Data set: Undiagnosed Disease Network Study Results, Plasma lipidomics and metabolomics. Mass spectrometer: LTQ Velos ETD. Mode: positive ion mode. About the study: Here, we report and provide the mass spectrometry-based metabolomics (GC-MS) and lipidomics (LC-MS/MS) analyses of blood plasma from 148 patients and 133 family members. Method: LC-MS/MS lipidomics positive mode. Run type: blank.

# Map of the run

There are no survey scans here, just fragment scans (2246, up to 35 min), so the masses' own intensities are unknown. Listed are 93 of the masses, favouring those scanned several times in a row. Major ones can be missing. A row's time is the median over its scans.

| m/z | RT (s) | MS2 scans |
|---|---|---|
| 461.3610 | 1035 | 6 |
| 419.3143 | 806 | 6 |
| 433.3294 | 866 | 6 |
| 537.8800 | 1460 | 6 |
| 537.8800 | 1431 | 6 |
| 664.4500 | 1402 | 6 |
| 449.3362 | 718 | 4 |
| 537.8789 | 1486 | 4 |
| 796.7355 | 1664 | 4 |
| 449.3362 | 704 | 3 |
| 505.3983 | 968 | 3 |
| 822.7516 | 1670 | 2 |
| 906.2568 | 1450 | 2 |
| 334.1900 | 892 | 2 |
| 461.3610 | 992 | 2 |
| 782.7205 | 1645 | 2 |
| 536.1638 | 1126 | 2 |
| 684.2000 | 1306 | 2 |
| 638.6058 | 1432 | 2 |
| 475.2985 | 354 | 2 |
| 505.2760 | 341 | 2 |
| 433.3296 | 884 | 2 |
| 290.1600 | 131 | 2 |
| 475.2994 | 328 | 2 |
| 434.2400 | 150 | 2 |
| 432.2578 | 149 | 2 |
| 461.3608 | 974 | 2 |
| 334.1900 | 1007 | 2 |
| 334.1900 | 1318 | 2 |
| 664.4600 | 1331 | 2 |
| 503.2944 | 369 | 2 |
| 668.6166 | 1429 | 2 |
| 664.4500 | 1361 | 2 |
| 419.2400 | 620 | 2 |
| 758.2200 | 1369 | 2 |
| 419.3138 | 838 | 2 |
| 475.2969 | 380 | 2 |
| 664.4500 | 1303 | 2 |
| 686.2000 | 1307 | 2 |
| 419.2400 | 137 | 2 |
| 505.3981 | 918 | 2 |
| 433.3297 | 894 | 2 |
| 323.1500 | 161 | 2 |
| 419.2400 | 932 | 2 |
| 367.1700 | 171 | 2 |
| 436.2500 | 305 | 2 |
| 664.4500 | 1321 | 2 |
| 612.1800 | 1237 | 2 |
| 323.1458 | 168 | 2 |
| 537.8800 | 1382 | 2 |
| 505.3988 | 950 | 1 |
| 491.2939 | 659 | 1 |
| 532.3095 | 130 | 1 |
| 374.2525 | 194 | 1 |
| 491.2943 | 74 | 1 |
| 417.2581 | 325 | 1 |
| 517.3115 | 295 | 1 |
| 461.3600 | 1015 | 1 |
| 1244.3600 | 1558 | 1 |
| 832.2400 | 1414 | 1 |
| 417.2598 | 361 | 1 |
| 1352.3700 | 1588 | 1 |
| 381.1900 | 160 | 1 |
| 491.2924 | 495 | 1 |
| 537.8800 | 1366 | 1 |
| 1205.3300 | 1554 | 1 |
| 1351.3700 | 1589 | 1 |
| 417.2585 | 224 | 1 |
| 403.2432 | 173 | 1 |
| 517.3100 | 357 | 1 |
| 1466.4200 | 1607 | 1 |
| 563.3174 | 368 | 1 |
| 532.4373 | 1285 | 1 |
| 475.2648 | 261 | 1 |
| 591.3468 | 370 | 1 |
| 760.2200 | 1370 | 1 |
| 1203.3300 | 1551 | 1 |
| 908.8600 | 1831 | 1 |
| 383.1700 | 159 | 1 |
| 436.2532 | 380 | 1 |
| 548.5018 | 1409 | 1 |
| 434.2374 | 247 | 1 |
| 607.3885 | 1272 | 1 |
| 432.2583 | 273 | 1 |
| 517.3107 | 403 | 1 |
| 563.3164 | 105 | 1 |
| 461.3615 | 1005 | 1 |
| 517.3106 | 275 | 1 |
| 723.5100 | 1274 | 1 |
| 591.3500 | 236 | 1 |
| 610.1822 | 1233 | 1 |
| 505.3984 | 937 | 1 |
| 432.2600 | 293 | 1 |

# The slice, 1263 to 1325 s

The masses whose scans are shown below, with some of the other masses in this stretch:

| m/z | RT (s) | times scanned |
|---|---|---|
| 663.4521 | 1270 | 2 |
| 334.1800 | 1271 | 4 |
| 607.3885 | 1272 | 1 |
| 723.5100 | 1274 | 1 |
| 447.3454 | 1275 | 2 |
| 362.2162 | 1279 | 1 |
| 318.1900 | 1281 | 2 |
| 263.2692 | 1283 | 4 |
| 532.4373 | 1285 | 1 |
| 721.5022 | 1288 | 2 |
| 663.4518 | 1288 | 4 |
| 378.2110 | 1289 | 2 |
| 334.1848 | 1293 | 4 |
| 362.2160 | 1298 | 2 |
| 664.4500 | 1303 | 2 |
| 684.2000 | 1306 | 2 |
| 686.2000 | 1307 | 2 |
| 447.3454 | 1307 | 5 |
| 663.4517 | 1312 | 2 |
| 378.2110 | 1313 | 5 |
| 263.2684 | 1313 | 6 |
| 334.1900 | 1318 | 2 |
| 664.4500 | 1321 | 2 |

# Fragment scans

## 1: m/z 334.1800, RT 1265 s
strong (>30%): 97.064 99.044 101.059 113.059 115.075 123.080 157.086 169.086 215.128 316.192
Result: Ranked ion formulas (unconfirmed): C14H28N3O4S+, score 0.25. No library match.

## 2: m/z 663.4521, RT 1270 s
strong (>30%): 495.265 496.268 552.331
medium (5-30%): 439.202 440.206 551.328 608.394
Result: [M+H]+ of C42H63O4P, probably Tris(2,4-di-tert-butylphenyl)phosphate, CC(C)(C)c1ccc(OP(=O)(Oc2ccc(C(C)(C)C)cc2C(C)(C)C)Oc2ccc(C(C)(C)C)cc2C(C)(C)C)c(C(C)(C)C)c1.

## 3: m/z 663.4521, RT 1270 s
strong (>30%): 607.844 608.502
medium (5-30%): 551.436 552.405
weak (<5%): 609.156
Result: The ion is C42H64O4P+. This scan alone may not settle the call. Some main peaks are unassigned, so the spectrum may be mixed.

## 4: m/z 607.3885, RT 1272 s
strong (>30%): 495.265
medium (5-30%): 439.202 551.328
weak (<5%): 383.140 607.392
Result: C38H56O4P+; most likely C38H55O4P as [M+H]+. No structure assigned. Confidence 0.88. Likely class: Organic phosphoric acids and derivatives.
Peaks: 439.202: C26H32O4P+; 495.265: C30H40O4P+; 551.328: C34H48O4P+; 607.392: C38H56O4P+ precursor
Ranked candidates for C38H55O4P [M+H]+: CC(C)(C)c1ccc(OP(=O)(Oc2ccc(C(C)(C)C)cc2C(C)(C)C)Oc2ccc(C(C)(C)C)cc2C(C)(C)C)cc1 (in silico): 0.16; (2-tert-butylphenyl) bis(2,4-ditert-butylphenyl) phosphate, CC(C)(C)c1ccc(OP(=O)(Oc2ccccc2C(C)(C)C)Oc2ccc(C(C)(C)C)cc2C(C)(C)C)c(C(C)(C)C)c1: 0.04; none of these: 0.80

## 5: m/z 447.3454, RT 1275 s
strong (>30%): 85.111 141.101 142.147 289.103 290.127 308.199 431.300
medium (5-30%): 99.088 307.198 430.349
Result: Tentative composition C28H47O4+. This scan alone may not settle the call. Some main peaks are unassigned, so the spectrum may be mixed.

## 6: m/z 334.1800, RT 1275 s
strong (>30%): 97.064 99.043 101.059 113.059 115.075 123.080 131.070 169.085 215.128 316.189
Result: Ranked ion formulas (unconfirmed): C14H28N3O4S+, score 0.23. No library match.

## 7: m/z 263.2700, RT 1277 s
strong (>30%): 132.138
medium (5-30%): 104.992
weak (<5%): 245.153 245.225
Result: Tentative composition C14H35N2O2+. Confidence 0.74.
Peaks: 132.138: C7H18NO+

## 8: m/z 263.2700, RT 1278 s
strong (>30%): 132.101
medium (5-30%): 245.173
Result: Tentative composition C14H35N2O2+. This scan alone may not settle the call. Confidence 0.73.
Peaks: 132.101: C6H14NO2+

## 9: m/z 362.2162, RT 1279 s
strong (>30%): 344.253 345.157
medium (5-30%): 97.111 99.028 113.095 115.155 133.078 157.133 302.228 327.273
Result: Tentative composition C17H32NO7+. This scan alone may not settle the call.

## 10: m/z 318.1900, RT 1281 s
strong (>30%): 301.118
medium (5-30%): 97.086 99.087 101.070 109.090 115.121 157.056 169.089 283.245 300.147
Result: The ion is C15H28NO6+. This scan alone may not settle the call. Some main peaks are unassigned, so the spectrum may be mixed.

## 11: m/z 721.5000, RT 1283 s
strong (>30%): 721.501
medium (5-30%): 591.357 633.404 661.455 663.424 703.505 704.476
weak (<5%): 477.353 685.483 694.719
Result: Precursor loses NH3 to 704.476, 2 H2O to 685.483. No confident formula. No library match.

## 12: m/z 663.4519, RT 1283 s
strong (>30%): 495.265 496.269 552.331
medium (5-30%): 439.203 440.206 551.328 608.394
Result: [M+H]+ of C42H63O4P, probably Tris(2,4-di-tert-butylphenyl)phosphate, CC(C)(C)c1ccc(OP(=O)(Oc2ccc(C(C)(C)C)cc2C(C)(C)C)Oc2ccc(C(C)(C)C)cc2C(C)(C)C)c(C(C)(C)C)c1.

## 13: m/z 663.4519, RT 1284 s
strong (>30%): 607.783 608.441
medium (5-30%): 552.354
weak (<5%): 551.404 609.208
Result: The ion is C42H64O4P+. This scan alone may not settle the call.

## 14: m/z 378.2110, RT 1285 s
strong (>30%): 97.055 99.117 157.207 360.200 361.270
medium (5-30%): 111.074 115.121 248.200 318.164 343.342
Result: Precursor loses H2O to 360.200. Fragments with one fitting formula: 99.117 C7H15+. No confident formula. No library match.

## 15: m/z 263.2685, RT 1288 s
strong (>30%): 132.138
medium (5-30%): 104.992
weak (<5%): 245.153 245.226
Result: Tentative composition C14H35N2O2+. Confidence 0.74.
Peaks: 132.138: C7H18NO+

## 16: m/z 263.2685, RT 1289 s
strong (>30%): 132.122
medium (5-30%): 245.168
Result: Tentative composition C14H35N2O2+. This scan alone may not settle the call. Some main peaks are unassigned, so the spectrum may be mixed.

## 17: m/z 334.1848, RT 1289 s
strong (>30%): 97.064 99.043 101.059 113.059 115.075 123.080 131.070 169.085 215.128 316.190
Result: Tentative composition C15H28NO7+. This scan alone may not settle the call. Confidence 0.75.
Peaks: 97.064: C6H9O+; 99.043: C5H7O2+; 101.059: C5H9O2+; 113.059: C6H9O2+; 115.075: C6H11O2+; 123.080: C8H11O+; 131.070: C6H11O3+; 169.085: C9H13O3+; 215.128: C11H19O4+

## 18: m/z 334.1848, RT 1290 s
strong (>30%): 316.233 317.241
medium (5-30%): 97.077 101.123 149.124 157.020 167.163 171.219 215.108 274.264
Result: Tentative composition C15H28NO7+. This scan alone may not settle the call.

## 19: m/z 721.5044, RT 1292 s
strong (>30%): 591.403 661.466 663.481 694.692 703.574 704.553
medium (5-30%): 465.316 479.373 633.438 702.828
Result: Tentative composition C38H73O12+. This scan alone may not settle the call.

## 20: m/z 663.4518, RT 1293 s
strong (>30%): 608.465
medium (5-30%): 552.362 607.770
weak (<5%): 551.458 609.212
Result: The ion is C42H64O4P+. This scan alone may not settle the call. Some main peaks are unassigned, so the spectrum may be mixed.

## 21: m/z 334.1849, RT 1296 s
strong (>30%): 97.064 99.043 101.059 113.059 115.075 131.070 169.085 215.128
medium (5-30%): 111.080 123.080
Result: Tentative composition C15H28NO7+. This scan alone may not settle the call. Confidence 0.79.
Peaks: 97.064: C6H9O+; 99.043: C5H7O2+; 101.059: C5H9O2+; 111.080: C7H11O+; 113.059: C6H9O2+; 115.075: C6H11O2+; 123.080: C8H11O+; 131.070: C6H11O3+; 169.085: C9H13O3+; 215.128: C11H19O4+

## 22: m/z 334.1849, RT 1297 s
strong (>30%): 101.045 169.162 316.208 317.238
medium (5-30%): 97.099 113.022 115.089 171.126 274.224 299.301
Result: Tentative composition C15H28NO7+. This scan alone may not settle the call.

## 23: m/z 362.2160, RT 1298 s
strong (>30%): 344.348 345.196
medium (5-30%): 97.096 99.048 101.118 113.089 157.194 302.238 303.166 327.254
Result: The ion is C17H32NO7+. This scan alone may not settle the call.

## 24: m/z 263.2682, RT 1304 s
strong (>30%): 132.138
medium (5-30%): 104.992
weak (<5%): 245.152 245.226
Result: Tentative composition C14H35N2O2+. Confidence 0.74.
Peaks: 132.138: C7H18NO+

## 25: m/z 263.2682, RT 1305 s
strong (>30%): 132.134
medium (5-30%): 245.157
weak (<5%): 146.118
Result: Tentative composition C14H35N2O2+. This scan alone may not settle the call. Some main peaks are unassigned, so the spectrum may be mixed.

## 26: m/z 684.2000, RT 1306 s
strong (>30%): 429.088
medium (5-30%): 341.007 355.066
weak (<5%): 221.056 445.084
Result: Reads as siloxane background ion. This scan alone may not settle the call. Confidence 0.93.

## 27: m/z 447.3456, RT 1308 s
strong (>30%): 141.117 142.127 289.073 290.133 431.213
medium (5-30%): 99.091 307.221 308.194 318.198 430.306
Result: Tentative composition C28H47O4+. This scan alone may not settle the call. Some main peaks are unassigned, so the spectrum may be mixed.

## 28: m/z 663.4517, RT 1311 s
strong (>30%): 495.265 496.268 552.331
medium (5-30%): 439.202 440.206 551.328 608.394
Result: [M+H]+ of C42H63O4P, probably Tris(2,4-di-tert-butylphenyl)phosphate, CC(C)(C)c1ccc(OP(=O)(Oc2ccc(C(C)(C)C)cc2C(C)(C)C)Oc2ccc(C(C)(C)C)cc2C(C)(C)C)c(C(C)(C)C)c1.

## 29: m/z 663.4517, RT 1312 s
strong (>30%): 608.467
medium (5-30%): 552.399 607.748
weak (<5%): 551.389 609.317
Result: The ion is C42H64O4P+. This scan alone may not settle the call. Some main peaks are unassigned, so the spectrum may be mixed.

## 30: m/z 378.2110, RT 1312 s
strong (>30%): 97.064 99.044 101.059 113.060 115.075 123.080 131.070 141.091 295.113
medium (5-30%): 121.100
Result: Tentative composition C17H32NO8+. The call may need more than this one scan. Confidence 0.71.
Peaks: 97.064: C6H9O+; 99.044: C5H7O2+; 101.059: C5H9O2+; 113.060: C6H9O2+; 115.075: C6H11O2+; 123.080: C8H11O+; 131.070: C6H11O3+; 141.091: C8H13O2+

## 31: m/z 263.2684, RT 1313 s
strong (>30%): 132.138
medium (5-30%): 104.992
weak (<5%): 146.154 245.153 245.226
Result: Tentative composition C14H35N2O2+. Confidence 0.74.
Peaks: 132.138: C7H18NO+

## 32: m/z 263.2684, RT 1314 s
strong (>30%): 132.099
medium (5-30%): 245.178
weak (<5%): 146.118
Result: Tentative composition C14H35N2O2+. This scan alone may not settle the call. Some main peaks are unassigned, so the spectrum may be mixed.

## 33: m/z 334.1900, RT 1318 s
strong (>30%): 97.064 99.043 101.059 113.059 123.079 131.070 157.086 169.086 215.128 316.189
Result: Fragments with one fitting formula: 157.086 C8H13O3+. No confident formula. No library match.

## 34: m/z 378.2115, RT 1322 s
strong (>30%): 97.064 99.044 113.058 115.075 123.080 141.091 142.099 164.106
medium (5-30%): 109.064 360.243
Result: Tentative composition C17H32NO8+. This scan alone may not settle the call. Confidence 0.78.
Peaks: 97.064: C6H9O+; 99.044: C5H7O2+; 109.064: C7H9O+; 113.058: C6H9O2+; 115.075: C6H11O2+; 123.080: C8H11O+; 141.091: C8H13O2+; 164.106: C10H14NO+

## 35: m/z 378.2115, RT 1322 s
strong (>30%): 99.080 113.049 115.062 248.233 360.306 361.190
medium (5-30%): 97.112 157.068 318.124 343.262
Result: Tentative composition C17H32NO8+. This scan alone may not settle the call.

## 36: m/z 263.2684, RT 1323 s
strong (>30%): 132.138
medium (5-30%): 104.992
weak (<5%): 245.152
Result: Tentative composition C14H35N2O2+. Confidence 0.74.
Peaks: 132.138: C7H18NO+

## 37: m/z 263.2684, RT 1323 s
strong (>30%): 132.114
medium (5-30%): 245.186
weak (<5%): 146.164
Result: Tentative composition C14H35N2O2+. This scan alone may not settle the call. Confidence 0.73.

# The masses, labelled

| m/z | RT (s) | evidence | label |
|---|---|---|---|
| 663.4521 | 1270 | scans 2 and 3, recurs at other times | likely Tris(2,4-di-tert-butylphenyl)phosphate, C42H63O4P [M+H]+, usually a lab contaminant (perhaps background, or a peak's tail) |
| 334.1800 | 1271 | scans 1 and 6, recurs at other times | unlabelled (perhaps background, or a peak's tail) |
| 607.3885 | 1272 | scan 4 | probably C38H55O4P [M+H]+ |
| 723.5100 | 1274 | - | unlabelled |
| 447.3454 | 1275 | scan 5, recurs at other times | tentatively C28H47O4+ (the spectrum may be mixed) (perhaps background, or a peak's tail) |
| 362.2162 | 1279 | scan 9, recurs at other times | tentatively C17H32NO7+ (perhaps background, or a peak's tail) |
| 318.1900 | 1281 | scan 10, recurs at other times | probably C15H28NO6+ (the spectrum may be mixed) (perhaps background, or a peak's tail) |
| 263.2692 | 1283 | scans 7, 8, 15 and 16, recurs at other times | tentatively C14H35N2O2+ (perhaps background, or a peak's tail) |
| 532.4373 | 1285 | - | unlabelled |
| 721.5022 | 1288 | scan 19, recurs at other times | tentatively C38H73O12+ (perhaps background, or a peak's tail) |
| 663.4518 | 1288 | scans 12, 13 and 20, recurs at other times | likely Tris(2,4-di-tert-butylphenyl)phosphate, C42H63O4P [M+H]+, usually a lab contaminant (perhaps background, or a peak's tail) |
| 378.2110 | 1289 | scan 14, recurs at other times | unlabelled (perhaps background, or a peak's tail) |
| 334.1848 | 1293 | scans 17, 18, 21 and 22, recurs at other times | tentatively C15H28NO7+ (perhaps background, or a peak's tail) |
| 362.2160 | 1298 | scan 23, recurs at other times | probably C17H32NO7+ (perhaps background, or a peak's tail) |
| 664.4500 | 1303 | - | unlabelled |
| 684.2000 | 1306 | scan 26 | probably a siloxane background ion |
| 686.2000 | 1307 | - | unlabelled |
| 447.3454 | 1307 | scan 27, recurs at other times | tentatively C28H47O4+ (the spectrum may be mixed) (perhaps background, or a peak's tail) |
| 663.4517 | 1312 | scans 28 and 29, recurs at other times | likely Tris(2,4-di-tert-butylphenyl)phosphate, C42H63O4P [M+H]+, usually a lab contaminant (perhaps background, or a peak's tail) |
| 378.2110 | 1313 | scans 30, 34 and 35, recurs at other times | tentatively C17H32NO8+ (perhaps background, or a peak's tail) |
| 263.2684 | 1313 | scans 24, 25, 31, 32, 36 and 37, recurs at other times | tentatively C14H35N2O2+ (perhaps background, or a peak's tail) |
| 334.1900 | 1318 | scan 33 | unlabelled |
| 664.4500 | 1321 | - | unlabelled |